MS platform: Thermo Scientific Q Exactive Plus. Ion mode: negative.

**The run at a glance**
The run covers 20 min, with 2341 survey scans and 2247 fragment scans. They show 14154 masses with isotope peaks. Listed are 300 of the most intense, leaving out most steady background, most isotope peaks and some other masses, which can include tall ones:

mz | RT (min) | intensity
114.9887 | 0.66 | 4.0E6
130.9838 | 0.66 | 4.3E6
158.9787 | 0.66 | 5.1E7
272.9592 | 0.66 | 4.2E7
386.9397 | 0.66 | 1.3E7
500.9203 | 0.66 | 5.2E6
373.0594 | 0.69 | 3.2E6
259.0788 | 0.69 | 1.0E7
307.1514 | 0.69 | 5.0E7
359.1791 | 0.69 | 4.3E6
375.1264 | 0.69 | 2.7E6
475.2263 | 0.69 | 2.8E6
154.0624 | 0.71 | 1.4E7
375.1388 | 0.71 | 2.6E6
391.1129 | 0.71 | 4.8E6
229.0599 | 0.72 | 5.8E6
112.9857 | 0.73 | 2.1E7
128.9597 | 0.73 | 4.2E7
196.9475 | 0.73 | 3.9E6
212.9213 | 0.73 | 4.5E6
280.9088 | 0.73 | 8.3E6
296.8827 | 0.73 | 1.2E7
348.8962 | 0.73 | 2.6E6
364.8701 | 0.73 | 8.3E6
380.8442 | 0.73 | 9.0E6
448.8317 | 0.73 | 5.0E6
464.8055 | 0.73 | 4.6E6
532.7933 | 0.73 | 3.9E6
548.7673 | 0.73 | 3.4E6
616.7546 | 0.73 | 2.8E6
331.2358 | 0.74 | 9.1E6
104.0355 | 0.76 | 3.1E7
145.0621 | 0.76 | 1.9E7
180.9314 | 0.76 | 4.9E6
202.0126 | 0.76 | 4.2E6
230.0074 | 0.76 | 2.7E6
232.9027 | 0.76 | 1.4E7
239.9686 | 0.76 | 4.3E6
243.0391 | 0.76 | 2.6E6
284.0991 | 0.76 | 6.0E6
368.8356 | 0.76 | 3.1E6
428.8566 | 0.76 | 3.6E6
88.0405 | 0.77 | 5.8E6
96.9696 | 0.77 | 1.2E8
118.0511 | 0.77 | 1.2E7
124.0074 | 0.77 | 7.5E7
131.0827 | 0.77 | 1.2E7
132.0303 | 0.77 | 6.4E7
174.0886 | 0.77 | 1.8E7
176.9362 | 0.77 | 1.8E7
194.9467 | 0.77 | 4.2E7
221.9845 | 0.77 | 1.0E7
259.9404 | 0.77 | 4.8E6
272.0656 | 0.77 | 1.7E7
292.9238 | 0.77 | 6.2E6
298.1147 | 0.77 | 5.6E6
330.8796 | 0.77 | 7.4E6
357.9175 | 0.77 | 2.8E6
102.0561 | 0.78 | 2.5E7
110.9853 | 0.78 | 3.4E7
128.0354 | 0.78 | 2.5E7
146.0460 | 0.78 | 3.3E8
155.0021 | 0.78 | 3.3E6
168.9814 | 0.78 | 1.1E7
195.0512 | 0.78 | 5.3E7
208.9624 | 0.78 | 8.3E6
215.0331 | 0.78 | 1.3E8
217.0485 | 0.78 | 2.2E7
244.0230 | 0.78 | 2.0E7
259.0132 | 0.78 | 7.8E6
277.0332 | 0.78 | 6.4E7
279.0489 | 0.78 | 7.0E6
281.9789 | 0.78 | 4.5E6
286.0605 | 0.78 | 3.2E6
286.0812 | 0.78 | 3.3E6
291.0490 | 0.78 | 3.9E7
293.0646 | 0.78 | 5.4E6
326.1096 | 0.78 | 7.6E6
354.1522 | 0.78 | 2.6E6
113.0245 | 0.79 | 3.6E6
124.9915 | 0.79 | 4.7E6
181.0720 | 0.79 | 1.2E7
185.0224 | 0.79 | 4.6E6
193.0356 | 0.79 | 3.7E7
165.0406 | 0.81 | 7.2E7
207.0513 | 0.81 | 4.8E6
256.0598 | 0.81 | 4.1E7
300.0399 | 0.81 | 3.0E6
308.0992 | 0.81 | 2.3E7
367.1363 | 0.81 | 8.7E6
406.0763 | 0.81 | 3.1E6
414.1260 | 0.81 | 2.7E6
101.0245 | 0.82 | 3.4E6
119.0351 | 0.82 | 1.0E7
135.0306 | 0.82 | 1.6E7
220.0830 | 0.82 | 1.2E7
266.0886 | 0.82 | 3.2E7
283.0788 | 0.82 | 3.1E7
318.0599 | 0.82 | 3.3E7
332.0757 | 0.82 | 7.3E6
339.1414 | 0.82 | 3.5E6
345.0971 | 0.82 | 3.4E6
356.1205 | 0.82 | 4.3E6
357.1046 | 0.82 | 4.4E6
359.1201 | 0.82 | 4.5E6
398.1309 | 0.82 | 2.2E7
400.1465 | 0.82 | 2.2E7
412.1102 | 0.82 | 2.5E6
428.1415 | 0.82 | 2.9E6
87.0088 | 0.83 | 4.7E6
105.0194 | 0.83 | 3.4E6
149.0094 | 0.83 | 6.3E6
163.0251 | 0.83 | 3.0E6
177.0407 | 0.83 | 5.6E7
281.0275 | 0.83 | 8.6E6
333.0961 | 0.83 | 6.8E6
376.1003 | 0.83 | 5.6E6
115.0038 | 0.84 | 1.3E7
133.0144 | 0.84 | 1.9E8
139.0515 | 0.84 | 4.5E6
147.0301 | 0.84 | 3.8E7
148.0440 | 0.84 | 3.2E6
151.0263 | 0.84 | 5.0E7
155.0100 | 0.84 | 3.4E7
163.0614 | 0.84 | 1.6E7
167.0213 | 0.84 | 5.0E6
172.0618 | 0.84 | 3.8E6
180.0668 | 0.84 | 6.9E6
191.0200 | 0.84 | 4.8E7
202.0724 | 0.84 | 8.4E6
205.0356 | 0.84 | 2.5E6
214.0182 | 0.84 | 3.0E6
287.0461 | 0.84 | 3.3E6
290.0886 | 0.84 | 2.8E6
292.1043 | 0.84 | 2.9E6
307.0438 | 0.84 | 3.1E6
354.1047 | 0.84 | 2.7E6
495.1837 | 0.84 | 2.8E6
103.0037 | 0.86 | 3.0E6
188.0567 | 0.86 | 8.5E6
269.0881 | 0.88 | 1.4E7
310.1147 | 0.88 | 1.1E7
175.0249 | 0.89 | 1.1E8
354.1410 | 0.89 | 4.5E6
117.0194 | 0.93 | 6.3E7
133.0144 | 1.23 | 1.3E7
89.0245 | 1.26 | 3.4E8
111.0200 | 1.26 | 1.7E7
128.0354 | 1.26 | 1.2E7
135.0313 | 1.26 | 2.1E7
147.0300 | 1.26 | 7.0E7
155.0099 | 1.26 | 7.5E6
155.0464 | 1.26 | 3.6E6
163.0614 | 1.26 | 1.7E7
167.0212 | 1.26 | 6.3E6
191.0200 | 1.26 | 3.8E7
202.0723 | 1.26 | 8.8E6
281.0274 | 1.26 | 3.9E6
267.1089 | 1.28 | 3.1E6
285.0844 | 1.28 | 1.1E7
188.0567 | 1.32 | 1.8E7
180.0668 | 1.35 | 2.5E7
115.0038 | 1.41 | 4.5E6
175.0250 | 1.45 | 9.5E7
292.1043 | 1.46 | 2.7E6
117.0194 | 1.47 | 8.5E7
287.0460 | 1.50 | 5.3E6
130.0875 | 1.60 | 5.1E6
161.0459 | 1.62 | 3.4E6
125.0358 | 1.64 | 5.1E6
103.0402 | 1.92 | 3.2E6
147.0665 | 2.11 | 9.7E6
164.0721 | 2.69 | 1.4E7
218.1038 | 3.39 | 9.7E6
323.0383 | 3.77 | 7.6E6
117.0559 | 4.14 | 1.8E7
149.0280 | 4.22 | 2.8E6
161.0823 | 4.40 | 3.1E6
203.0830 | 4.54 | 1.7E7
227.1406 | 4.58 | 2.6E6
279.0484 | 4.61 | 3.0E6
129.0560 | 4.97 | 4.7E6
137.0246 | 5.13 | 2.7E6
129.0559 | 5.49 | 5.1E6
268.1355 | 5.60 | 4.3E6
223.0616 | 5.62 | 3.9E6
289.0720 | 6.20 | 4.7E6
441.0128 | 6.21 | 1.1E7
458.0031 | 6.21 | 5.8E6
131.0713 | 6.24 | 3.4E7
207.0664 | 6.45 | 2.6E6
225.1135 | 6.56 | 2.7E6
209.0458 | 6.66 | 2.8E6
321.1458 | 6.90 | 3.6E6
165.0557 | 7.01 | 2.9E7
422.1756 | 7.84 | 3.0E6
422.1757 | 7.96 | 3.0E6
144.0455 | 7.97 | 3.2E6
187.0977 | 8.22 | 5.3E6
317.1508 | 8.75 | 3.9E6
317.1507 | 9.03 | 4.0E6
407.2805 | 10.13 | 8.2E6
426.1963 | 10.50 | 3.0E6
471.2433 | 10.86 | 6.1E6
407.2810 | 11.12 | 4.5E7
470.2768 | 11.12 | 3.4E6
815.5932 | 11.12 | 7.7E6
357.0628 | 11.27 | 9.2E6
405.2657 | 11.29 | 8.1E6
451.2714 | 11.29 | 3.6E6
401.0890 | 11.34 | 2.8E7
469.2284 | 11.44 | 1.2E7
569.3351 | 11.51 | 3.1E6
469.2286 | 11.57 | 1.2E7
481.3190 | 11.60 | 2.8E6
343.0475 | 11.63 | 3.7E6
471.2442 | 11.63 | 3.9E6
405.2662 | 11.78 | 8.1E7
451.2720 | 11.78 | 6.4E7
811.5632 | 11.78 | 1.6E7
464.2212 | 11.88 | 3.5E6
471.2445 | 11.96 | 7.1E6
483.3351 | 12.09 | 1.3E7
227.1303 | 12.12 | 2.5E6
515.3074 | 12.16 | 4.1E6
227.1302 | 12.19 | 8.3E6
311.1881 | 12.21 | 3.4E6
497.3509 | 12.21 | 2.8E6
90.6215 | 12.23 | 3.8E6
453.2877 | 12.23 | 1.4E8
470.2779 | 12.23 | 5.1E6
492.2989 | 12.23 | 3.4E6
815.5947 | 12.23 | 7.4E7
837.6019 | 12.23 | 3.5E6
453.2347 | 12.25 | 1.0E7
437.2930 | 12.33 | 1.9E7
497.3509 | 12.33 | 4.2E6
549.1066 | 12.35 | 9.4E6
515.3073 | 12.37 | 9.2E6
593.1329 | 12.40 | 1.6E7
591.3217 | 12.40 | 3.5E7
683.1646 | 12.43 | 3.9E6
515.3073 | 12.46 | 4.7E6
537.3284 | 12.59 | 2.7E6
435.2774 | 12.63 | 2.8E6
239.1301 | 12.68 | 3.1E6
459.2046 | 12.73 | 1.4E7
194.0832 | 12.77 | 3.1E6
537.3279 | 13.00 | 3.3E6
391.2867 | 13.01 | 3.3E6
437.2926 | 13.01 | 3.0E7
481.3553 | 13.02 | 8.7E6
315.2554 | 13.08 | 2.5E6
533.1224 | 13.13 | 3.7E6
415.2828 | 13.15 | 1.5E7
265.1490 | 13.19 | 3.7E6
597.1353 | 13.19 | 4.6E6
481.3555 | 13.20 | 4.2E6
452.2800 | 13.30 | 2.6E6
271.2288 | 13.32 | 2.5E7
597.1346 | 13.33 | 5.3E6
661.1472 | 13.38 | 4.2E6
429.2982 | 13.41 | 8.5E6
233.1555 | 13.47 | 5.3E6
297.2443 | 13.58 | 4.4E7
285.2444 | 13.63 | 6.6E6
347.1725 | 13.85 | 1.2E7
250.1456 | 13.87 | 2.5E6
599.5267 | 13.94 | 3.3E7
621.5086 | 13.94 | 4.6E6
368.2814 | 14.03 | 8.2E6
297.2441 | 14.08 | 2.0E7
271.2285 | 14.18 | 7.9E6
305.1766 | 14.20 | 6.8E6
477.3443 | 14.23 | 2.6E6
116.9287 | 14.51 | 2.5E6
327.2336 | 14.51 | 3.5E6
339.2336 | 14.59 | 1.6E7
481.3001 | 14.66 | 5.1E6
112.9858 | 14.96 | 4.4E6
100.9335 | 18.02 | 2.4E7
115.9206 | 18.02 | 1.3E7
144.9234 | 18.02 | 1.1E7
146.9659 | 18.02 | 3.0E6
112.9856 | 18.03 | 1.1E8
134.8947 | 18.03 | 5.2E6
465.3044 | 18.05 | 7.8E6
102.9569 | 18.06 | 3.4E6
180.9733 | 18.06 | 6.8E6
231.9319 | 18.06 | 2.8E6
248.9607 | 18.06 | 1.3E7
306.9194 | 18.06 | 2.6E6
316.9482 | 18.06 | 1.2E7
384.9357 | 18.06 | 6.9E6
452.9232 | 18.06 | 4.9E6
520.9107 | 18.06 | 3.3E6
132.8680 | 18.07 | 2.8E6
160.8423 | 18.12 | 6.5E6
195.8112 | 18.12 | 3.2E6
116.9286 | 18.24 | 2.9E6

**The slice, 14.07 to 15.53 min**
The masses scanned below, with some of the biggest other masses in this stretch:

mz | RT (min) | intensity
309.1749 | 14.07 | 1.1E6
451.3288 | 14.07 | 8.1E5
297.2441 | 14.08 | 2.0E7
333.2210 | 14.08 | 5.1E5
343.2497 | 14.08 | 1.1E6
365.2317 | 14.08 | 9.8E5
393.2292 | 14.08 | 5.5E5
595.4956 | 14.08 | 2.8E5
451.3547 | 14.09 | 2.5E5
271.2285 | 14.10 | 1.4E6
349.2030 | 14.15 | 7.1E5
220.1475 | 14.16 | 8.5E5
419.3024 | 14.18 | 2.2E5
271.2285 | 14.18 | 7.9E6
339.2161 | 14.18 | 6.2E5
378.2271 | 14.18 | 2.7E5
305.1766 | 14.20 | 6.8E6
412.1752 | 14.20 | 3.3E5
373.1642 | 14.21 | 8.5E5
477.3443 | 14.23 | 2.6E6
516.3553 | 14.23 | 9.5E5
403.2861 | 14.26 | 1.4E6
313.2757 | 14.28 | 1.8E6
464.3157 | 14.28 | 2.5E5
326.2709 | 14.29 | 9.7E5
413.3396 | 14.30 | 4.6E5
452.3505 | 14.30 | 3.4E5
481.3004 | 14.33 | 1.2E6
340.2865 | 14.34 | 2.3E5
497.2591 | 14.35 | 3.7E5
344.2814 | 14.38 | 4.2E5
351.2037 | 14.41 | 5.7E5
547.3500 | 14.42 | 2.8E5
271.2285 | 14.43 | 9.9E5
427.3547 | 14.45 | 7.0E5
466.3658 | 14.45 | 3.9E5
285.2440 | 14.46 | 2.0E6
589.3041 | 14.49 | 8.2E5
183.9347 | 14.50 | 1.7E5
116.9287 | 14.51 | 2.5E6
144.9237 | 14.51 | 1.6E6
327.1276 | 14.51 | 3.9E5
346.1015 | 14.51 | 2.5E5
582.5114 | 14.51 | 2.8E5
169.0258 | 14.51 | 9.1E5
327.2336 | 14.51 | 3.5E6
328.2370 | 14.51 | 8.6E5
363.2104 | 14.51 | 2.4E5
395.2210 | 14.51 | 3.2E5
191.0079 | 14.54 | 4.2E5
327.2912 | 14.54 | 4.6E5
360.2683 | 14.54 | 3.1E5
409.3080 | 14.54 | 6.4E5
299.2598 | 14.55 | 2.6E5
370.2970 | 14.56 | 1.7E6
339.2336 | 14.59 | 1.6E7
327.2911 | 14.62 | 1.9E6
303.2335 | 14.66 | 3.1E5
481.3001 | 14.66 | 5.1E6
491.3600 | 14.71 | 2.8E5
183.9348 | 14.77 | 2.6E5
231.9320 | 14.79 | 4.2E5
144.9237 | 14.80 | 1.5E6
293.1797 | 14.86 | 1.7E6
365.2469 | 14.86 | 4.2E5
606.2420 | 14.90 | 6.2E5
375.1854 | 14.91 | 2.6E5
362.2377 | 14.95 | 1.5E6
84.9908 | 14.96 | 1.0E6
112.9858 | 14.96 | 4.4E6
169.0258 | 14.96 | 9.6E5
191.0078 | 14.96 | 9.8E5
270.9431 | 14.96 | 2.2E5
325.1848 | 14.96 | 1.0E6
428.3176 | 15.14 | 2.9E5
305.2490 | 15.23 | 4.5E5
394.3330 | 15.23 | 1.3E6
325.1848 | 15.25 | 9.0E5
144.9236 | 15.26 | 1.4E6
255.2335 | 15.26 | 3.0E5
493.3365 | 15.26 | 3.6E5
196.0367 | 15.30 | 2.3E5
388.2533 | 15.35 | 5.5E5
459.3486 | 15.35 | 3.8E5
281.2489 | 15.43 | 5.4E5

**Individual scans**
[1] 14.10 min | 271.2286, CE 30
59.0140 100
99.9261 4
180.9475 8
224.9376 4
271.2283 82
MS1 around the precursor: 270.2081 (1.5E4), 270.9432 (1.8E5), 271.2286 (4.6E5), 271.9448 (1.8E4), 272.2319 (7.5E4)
The ion is C16H31O3-. Confidence 0.99. Likely class: Fatty Acyls.
Assigned peaks: m/z 59.0140 C2H3O2-; m/z 271.2283 precursor

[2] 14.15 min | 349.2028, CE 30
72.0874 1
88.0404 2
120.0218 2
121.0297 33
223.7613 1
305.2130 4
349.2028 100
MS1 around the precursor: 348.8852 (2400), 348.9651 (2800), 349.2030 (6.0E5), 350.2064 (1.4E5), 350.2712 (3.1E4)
Ion C20H29O5-, likely [M-H]- of C20H30O5; structure open. Confidence 0.79. Likely class: Benzene and substituted derivatives.
Assigned peaks: m/z 121.0297 C7H5O2-; m/z 305.2130 C19H29O3- (CO2 lost); m/z 349.2028 precursor
Chance of each structure for C20H30O5 [M-H]-: CCCCCCCCCCOCCOC(=O)c1ccc(C(=O)O)cc1 (in silico) 0.14; not listed 0.86

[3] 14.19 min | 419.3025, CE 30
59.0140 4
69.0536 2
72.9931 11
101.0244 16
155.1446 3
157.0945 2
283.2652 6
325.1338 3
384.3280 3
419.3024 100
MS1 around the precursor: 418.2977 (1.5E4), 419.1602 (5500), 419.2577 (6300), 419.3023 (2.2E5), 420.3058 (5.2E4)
Tentative formulas, best first: C22H43O7-, score 0.87. Top candidate: [M-H]- of C22H44O7. If C22H43O7-: fragment formulas: 283.2652 C18H35O2-, 155.1446 C10H19O-, 101.0244 C4H5O3-, 72.9931 C2HO3-, 59.0140 C2H3O2-. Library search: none.

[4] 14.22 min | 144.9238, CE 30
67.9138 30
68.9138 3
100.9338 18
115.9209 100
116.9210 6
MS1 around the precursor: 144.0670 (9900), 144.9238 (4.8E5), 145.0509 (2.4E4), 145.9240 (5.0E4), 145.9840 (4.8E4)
Likely inorganic or metal-containing ion. Confidence 0.80.

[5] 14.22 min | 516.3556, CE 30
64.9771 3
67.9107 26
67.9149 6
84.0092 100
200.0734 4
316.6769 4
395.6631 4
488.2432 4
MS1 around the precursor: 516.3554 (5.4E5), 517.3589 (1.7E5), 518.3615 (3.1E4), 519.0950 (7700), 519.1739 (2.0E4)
Tentative formulas, best first: C27H50NO8-, score 0.33. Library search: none.

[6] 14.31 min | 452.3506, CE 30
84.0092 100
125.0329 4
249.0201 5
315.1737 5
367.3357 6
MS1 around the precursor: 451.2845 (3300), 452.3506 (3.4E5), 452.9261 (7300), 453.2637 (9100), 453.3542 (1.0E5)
Tentative formulas, best first: C25H46N3O4-, score 0.15. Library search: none.

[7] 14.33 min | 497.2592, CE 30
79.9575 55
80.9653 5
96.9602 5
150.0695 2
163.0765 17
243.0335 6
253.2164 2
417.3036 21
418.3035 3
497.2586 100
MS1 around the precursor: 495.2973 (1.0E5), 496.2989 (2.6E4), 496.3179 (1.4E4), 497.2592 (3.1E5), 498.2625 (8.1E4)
Ion C26H41O7S-, likely [M-H]- of C26H42O7S; structure open. Confidence 1.00.
Assigned peaks: m/z 80.9653 HO3S-; m/z 96.9602 HO4S-; m/z 163.0765 C10H11O2-; m/z 243.0335 C10H11O5S-; m/z 253.2164 C16H29O2-; m/z 497.2586 precursor
Chance of each structure for C26H42O7S [M-H]-: Cc1c(C)c2c(c(C)c1OS(=O)(=O)O)CCC(C)(CCCC(C)CCCC(C)CCC(=O)O)O2 (in silico) 0.21; not listed 0.79

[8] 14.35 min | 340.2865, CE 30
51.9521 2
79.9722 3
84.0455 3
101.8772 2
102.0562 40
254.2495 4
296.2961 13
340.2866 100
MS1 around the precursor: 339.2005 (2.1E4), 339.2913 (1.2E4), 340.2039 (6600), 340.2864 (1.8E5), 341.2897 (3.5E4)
[M-H]- of C20H39NO3; a weak lead is GABA-C16:0, CCCCCCCCCCCCCCCC(=O)NCCCC(=O)O or something close to it. Confidence 0.68.
Assigned peaks: m/z 84.0455 C4H6NO-; m/z 102.0562 C4H8NO2-; m/z 254.2495 C16H32NO- (C4H6O2 lost); m/z 296.2961 C19H38NO- (CO2 lost); m/z 340.2866 precursor

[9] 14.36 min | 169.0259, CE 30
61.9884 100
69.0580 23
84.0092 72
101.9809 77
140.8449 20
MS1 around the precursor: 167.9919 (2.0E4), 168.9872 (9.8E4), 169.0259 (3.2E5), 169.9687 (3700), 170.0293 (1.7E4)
Ion formula probably C6H5N2O4-. Confidence 0.78.
Assigned peaks: m/z 84.0092 C3H2NO2- (C3H3NO2 lost)

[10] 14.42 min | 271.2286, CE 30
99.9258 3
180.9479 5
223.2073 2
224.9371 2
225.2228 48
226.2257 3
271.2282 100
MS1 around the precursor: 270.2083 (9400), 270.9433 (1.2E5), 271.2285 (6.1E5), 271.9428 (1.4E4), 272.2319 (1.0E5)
The ion is C16H31O3-. Confidence 1.00. Likely class: Fatty Acyls.
Assigned peaks: m/z 223.2073 C15H27O- (CH4O2 lost); m/z 225.2228 C15H29O- (CH2O2 lost); m/z 271.2282 precursor

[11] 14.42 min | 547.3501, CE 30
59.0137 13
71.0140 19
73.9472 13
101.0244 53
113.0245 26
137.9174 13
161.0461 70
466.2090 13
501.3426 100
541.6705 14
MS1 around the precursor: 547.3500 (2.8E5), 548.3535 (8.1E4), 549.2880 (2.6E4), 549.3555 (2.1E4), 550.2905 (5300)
The ion is C28H51O10-. Confidence 1.00.
Assigned peaks: m/z 59.0137 C2H3O2-; m/z 71.0140 C3H3O2-; m/z 101.0244 C4H5O3-; m/z 113.0245 C5H5O3-; m/z 161.0461 C6H9O5-; m/z 501.3426 C27H49O8- (CH2O2 lost)

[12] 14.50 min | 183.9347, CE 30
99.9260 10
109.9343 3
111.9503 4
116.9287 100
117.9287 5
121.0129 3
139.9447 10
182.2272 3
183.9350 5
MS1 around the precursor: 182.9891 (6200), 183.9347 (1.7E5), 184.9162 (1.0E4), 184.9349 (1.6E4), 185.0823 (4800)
Likely inorganic or metal-containing ion. Confidence 0.80.

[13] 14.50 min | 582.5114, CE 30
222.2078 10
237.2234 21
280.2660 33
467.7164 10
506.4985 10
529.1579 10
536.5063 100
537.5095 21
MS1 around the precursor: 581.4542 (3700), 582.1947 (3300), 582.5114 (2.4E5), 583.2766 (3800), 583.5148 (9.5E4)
The ion is C35H68NO5-. Confidence 1.00. Likely class: Sphingolipids.
Assigned peaks: m/z 237.2234 C16H29O-; m/z 536.5063 C34H66NO3- (CH2O2 lost)

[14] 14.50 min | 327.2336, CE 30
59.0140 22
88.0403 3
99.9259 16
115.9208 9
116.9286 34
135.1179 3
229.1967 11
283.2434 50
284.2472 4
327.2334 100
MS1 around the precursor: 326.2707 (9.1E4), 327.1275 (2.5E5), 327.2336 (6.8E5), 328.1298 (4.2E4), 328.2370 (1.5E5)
Lipid FA 22:6 (C22H32O2, [M-H]-); chains and positions are not fixed. A better scan would help confirm this. Confidence 0.91.
Assigned peaks: m/z 59.0140 C2H3O2-; m/z 135.1179 C10H15-; m/z 229.1967 C17H25- (C5H6O2 lost); m/z 283.2434 C21H31- (CO2 lost); m/z 327.2334 precursor

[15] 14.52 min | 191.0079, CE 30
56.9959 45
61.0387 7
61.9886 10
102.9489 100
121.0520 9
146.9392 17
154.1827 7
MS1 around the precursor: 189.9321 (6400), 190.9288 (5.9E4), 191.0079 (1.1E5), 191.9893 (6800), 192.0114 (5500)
Ion formula probably C6H4N2NaO4-. This ion alone may not settle the call. Some main peaks are unassigned, so the spectrum may be mixed.

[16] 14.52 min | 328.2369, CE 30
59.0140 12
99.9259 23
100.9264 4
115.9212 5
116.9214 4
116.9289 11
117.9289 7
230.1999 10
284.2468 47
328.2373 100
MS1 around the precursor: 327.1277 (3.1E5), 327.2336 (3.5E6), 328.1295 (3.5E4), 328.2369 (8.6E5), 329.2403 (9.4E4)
The ion is C22H31O2-. What was isolated is the M+1 isotope of that ion.

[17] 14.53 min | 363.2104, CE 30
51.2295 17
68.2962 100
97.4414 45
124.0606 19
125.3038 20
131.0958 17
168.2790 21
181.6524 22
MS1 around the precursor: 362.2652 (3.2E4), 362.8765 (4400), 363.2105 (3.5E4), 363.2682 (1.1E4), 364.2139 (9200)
Elutes with scan 14, and together they fit one molecule, C22H32O2, as [M-H]- there and [M+Cl]- here. That would make the ion C22H32ClO2-.

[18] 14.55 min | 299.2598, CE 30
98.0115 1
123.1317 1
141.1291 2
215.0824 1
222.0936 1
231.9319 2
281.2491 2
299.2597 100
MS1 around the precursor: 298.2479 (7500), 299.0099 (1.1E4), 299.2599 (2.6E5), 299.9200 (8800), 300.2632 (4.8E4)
The ion is C18H35O3-.

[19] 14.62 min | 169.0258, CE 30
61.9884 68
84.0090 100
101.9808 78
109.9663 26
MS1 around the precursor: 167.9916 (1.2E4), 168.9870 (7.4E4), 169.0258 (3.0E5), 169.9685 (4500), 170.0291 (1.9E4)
Ion formula probably C6H5N2O4-. Confidence 0.78.
Assigned peaks: m/z 84.0090 C3H2NO2- (C3H3NO2 lost)

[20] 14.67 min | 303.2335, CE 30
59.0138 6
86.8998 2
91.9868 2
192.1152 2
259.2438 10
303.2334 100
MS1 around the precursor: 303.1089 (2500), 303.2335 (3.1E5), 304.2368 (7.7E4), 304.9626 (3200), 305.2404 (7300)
Ion C20H31O2-, likely [M-H]- of C20H32O2; structure open. Confidence 0.94. Likely class: Fatty Acyls.
Assigned peaks: m/z 59.0138 C2H3O2-; m/z 192.1152 C12H16O2-•; m/z 259.2438 C19H31- (CO2 lost); m/z 303.2334 precursor

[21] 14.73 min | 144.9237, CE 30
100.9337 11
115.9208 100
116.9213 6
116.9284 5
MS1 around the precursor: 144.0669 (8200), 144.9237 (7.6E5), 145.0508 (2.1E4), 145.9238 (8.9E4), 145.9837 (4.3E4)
Likely inorganic or metal-containing ion. Confidence 0.80.

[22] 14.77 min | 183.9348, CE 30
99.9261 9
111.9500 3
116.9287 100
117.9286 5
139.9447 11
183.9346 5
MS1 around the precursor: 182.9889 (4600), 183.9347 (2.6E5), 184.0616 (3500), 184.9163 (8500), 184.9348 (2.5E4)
Likely inorganic or metal-containing ion. Confidence 0.80.

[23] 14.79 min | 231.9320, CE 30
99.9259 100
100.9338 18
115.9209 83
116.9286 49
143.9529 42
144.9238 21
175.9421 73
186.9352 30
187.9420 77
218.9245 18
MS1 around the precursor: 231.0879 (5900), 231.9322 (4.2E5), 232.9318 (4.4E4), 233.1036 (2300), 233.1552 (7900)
Likely inorganic or metal-containing ion. Confidence 0.80.

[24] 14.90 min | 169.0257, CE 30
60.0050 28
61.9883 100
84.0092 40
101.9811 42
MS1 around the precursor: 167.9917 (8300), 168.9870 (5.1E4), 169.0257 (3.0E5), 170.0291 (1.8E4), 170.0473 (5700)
Ion formula probably C6H5N2O4-. Confidence 0.78.
Assigned peaks: m/z 84.0092 C3H2NO2- (C3H3NO2 lost)

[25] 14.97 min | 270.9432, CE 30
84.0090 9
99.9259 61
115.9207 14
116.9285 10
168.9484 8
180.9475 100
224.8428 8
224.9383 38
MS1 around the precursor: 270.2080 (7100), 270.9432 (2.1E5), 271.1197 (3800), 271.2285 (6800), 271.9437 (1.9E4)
Likely inorganic or metal-containing ion. Confidence 0.80.

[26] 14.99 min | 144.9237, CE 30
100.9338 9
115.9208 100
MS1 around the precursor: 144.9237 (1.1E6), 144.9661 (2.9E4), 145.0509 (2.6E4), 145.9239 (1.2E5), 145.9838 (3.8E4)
Likely inorganic or metal-containing ion. A better scan would help confirm this. Confidence 0.78.

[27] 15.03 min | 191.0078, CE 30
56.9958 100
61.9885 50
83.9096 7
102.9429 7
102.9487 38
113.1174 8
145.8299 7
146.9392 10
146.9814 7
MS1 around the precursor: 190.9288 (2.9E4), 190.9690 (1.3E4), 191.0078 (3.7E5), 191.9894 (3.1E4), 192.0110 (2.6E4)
Ion formula probably C6H4N2NaO4-. This ion alone may not settle the call.

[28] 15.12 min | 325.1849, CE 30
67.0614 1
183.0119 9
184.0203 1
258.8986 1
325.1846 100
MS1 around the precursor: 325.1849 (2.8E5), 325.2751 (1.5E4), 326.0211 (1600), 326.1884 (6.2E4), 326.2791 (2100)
[M-H]- of C18H30O3S; probably Dodecylbenzenesulfonic acid, CCCCCCCCCCCCc1ccc(S(=O)(=O)O)cc1 or a near isomer. Confidence 0.83. Likely class: Benzene and substituted derivatives.
Assigned peaks: m/z 183.0119 C8H7O3S-; m/z 184.0203 C8H8O3S-•; m/z 325.1846 precursor
Chance of each structure for C18H30O3S [M-H]-: Dodecylbenzenesulfonic acid, CCCCCCCCCCCCc1ccc(S(=O)(=O)O)cc1 0.48; 4-dodecan-3-ylbenzenesulfonic acid, CCCCCCCCCC(CC)c1ccc(S(=O)(=O)O)cc1 0.10; 2-dodecylbenzenesulfonic acid, CCCCCCCCCCCCc1ccccc1S(=O)(=O)O 0.03; not listed 0.39

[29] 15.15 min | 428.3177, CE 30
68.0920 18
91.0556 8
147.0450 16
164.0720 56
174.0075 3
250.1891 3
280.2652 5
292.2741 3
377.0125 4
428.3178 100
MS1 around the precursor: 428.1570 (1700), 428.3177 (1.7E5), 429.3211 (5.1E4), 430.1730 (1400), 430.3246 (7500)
A weak lead: FA 18:1 amide of phenylalanine, C27H43NO3, [M-H]-. Confidence 0.61.
Assigned peaks: m/z 91.0556 C7H7-; m/z 147.0450 C9H7O2-; m/z 164.0720 C9H10NO2-; m/z 280.2652 C18H34NO-; m/z 428.3178 precursor

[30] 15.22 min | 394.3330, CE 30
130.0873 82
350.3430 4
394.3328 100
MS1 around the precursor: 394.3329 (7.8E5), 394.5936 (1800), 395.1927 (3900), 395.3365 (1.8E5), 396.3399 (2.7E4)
Ion C24H44NO3-, likely [M-H]- of C24H45NO3; structure open. Confidence 0.99. Likely class: Carboxylic acids and derivatives.
Assigned peaks: m/z 130.0873 C6H12NO2-; m/z 350.3430 C23H44NO- (CO2 lost); m/z 394.3328 precursor

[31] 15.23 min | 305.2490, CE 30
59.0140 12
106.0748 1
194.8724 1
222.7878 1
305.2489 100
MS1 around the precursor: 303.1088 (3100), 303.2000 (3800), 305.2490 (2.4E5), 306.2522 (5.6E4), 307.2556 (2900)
Ion C20H33O2-, likely [M-H]- of C20H34O2; structure open. Confidence 0.78.
Assigned peaks: m/z 59.0140 C2H3O2-; m/z 305.2489 precursor

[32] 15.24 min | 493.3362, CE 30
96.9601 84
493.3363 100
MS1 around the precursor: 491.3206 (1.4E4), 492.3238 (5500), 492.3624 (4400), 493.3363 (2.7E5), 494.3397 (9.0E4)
[M-H]- of C29H50O4S; probably beta-Sitosteryl sulfate, CCC(CCC(C)C1CCC2C3CC=C4CC(OS(=O)(=O)O)CCC4(C)C3CCC12C)C(C)C or a near isomer. Confidence 0.81. Likely class: Steroids and steroid derivatives.
Assigned peaks: m/z 96.9601 HO4S-; m/z 493.3363 precursor
Chance of each structure for C29H50O4S [M-H]-: beta-Sitosteryl sulfate, CCC(CCC(C)C1CCC2C3CC=C4CC(OS(=O)(=O)O)CCC4(C)C3CCC12C)C(C)C 0.41; CCC(CCC(C)C1CCC2C3=CCC4CC(OS(=O)(=O)O)CCC4(C)C3CCC21C)C(C)C 0.11; CC(C)CCCC(C)C1CCC2(C)C3CC=C4CC(OS(=O)(=O)O)CCC4(C)C3(C)CCC12C 0.09; CCC(CCC(C)C1CCC2C3C=CC4CC(OS(=O)(=O)O)CCC4(C)C3CCC12C)C(C)C 0.06; not listed 0.33

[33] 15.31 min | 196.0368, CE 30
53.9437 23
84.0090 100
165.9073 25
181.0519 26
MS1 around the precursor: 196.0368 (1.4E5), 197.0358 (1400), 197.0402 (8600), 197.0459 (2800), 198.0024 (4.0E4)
The ion is C7H6N3O4-. Confidence 0.92.
Assigned peaks: m/z 84.0090 C3H2NO2-
Chance of each structure for C7H7N3O4 [M-H]-: 4-amino-2,6-dinitrotoluene, Cc1c([N+](=O)[O-])cc(N)cc1[N+](=O)[O-] 0.28; nihydrazone, CC(=O)NN=Cc1ccc([N+](=O)[O-])o1 0.05; not listed 0.67

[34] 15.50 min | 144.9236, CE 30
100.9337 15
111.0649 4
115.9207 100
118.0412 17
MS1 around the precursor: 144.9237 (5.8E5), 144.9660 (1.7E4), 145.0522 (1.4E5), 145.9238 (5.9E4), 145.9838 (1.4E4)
Likely inorganic or metal-containing ion. A better scan would help confirm this. Confidence 0.77.

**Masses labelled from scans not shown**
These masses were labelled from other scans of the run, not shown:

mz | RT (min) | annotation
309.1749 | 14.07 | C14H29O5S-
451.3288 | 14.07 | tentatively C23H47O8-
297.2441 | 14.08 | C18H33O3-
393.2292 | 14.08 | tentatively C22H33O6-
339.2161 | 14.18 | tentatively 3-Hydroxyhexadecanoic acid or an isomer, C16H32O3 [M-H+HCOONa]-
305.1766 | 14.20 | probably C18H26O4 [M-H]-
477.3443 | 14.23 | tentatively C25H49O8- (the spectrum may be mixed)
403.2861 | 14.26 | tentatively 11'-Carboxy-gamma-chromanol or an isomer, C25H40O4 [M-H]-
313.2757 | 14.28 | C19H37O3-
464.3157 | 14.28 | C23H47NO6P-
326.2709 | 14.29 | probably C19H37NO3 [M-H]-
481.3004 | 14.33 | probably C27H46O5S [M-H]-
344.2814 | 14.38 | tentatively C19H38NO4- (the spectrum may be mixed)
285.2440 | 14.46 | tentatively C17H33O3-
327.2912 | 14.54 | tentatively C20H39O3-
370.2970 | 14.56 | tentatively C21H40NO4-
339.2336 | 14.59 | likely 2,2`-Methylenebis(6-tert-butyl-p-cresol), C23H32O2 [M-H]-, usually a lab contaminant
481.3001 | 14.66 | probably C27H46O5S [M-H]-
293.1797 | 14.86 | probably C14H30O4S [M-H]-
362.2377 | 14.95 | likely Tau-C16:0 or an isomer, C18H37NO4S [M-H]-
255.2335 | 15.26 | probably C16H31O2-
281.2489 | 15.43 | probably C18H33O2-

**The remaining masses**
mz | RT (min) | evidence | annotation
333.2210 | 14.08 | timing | probably [M+Cl]- of the molecule that gives 297.2441 (C18H34O3)
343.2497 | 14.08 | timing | probably [M+HCOO]- of the molecule that gives 297.2441 (C18H34O3)
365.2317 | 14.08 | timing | probably [M-H+HCOONa]- of the molecule that gives 297.2441 (C18H34O3)
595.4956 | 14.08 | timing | probably [2M-H]- of the molecule that gives 297.2441 (C18H34O3)
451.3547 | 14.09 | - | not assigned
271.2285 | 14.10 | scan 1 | C16H31O3-
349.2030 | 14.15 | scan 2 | probably C20H30O5 [M-H]-
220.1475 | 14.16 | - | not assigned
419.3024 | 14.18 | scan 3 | not assigned
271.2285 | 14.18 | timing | probably [M-H]- of the molecule that gives 339.2161 (tentatively 3-Hydroxyhexadecanoic acid or an isomer)
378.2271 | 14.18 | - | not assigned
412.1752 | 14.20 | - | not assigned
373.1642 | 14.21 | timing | probably [M-H+HCOONa]- of the molecule that gives 305.1766 (C18H26O4)
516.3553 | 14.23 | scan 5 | not assigned
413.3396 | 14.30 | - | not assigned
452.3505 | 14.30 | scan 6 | not assigned
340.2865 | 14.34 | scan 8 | tentatively GABA-C16:0 or an isomer, C20H39NO3 [M-H]-
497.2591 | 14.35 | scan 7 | probably C26H42O7S [M-H]-
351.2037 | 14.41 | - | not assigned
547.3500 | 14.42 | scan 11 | C28H51O10-
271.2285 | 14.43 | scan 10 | C16H31O3-
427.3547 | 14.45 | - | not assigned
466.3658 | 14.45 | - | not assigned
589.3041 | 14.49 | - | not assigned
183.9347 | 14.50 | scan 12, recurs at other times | probably an inorganic or metal-containing ion (perhaps background, or a peak's tail)
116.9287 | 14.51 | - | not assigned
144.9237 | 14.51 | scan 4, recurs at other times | probably an inorganic or metal-containing ion (perhaps background, or a peak's tail)
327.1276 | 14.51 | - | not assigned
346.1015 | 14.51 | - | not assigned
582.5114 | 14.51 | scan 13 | C35H68NO5-
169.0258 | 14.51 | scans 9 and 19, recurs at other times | tentatively C6H5N2O4- (perhaps background, or a peak's tail)
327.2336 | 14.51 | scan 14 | likely FA 22:6, C22H32O2 [M-H]-
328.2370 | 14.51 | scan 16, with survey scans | probably an isotope peak of 327.2336
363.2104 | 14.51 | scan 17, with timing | probably [M+Cl]- of the molecule that gives 327.2336 (likely FA 22:6)
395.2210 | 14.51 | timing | probably [M-H+HCOONa]- of the molecule that gives 327.2336 (likely FA 22:6)
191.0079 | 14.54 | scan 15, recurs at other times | tentatively C6H4N2NaO4- (the spectrum may be mixed) (perhaps background, or a peak's tail)
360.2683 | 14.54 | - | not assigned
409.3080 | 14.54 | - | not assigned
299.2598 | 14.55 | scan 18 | probably C18H35O3-
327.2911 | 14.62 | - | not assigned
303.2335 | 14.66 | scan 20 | probably C20H32O2 [M-H]-
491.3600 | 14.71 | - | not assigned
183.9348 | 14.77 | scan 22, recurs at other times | probably an inorganic or metal-containing ion (perhaps background, or a peak's tail)
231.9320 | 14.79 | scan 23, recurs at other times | probably an inorganic or metal-containing ion (perhaps background, or a peak's tail)
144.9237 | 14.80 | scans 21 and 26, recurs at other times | probably an inorganic or metal-containing ion (perhaps background, or a peak's tail)
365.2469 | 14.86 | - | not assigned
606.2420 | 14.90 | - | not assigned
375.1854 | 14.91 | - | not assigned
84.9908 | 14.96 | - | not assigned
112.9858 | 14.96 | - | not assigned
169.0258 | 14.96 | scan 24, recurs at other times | tentatively C6H5N2O4- (perhaps background, or a peak's tail)
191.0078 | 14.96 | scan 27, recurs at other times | tentatively C6H4N2NaO4- (perhaps background, or a peak's tail)
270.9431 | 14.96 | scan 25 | probably an inorganic or metal-containing ion
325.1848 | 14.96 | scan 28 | likely Dodecylbenzenesulfonic acid or an isomer, C18H30O3S [M-H]-, usually a lab contaminant
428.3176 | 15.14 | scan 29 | tentatively FA 18:1 amide of phenylalanine, C27H43NO3 [M-H]-
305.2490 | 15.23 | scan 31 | probably C20H34O2 [M-H]-
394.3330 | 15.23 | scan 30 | probably C24H45NO3 [M-H]-
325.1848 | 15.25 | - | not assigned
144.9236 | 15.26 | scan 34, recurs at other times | probably an inorganic or metal-containing ion (perhaps background, or a peak's tail)
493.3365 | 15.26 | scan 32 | likely beta-Sitosteryl sulfate or an isomer, C29H50O4S [M-H]-
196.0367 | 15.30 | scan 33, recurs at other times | C7H6N3O4- (perhaps background, or a peak's tail)
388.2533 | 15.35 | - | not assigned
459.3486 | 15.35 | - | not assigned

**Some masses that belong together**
- At 14.08 min, 5 masses probably come from one molecule, C18H34O3: 297.2441 [M-H]-, 343.2497 [M+HCOO]-, 333.2210 [M+Cl]-, 365.2317 [M-H+HCOONa]- and 595.4956 [2M-H]-.
- At 14.18 min, 2 masses probably come from one molecule, tentatively 3-Hydroxyhexadecanoic acid or an isomer (C16H32O3): 339.2161 [M-H+HCOONa]- and 271.2285 [M-H]-.
- At 14.20 min, 2 masses probably come from one molecule, C18H26O4: 305.1766 [M-H]- and 373.1642 [M-H+HCOONa]-.
- At 14.51 min, 3 masses probably come from one molecule, likely FA 22:6 (C22H32O2): 327.2336 [M-H]-, 363.2104 [M+Cl]- and 395.2210 [M-H+HCOONa]-.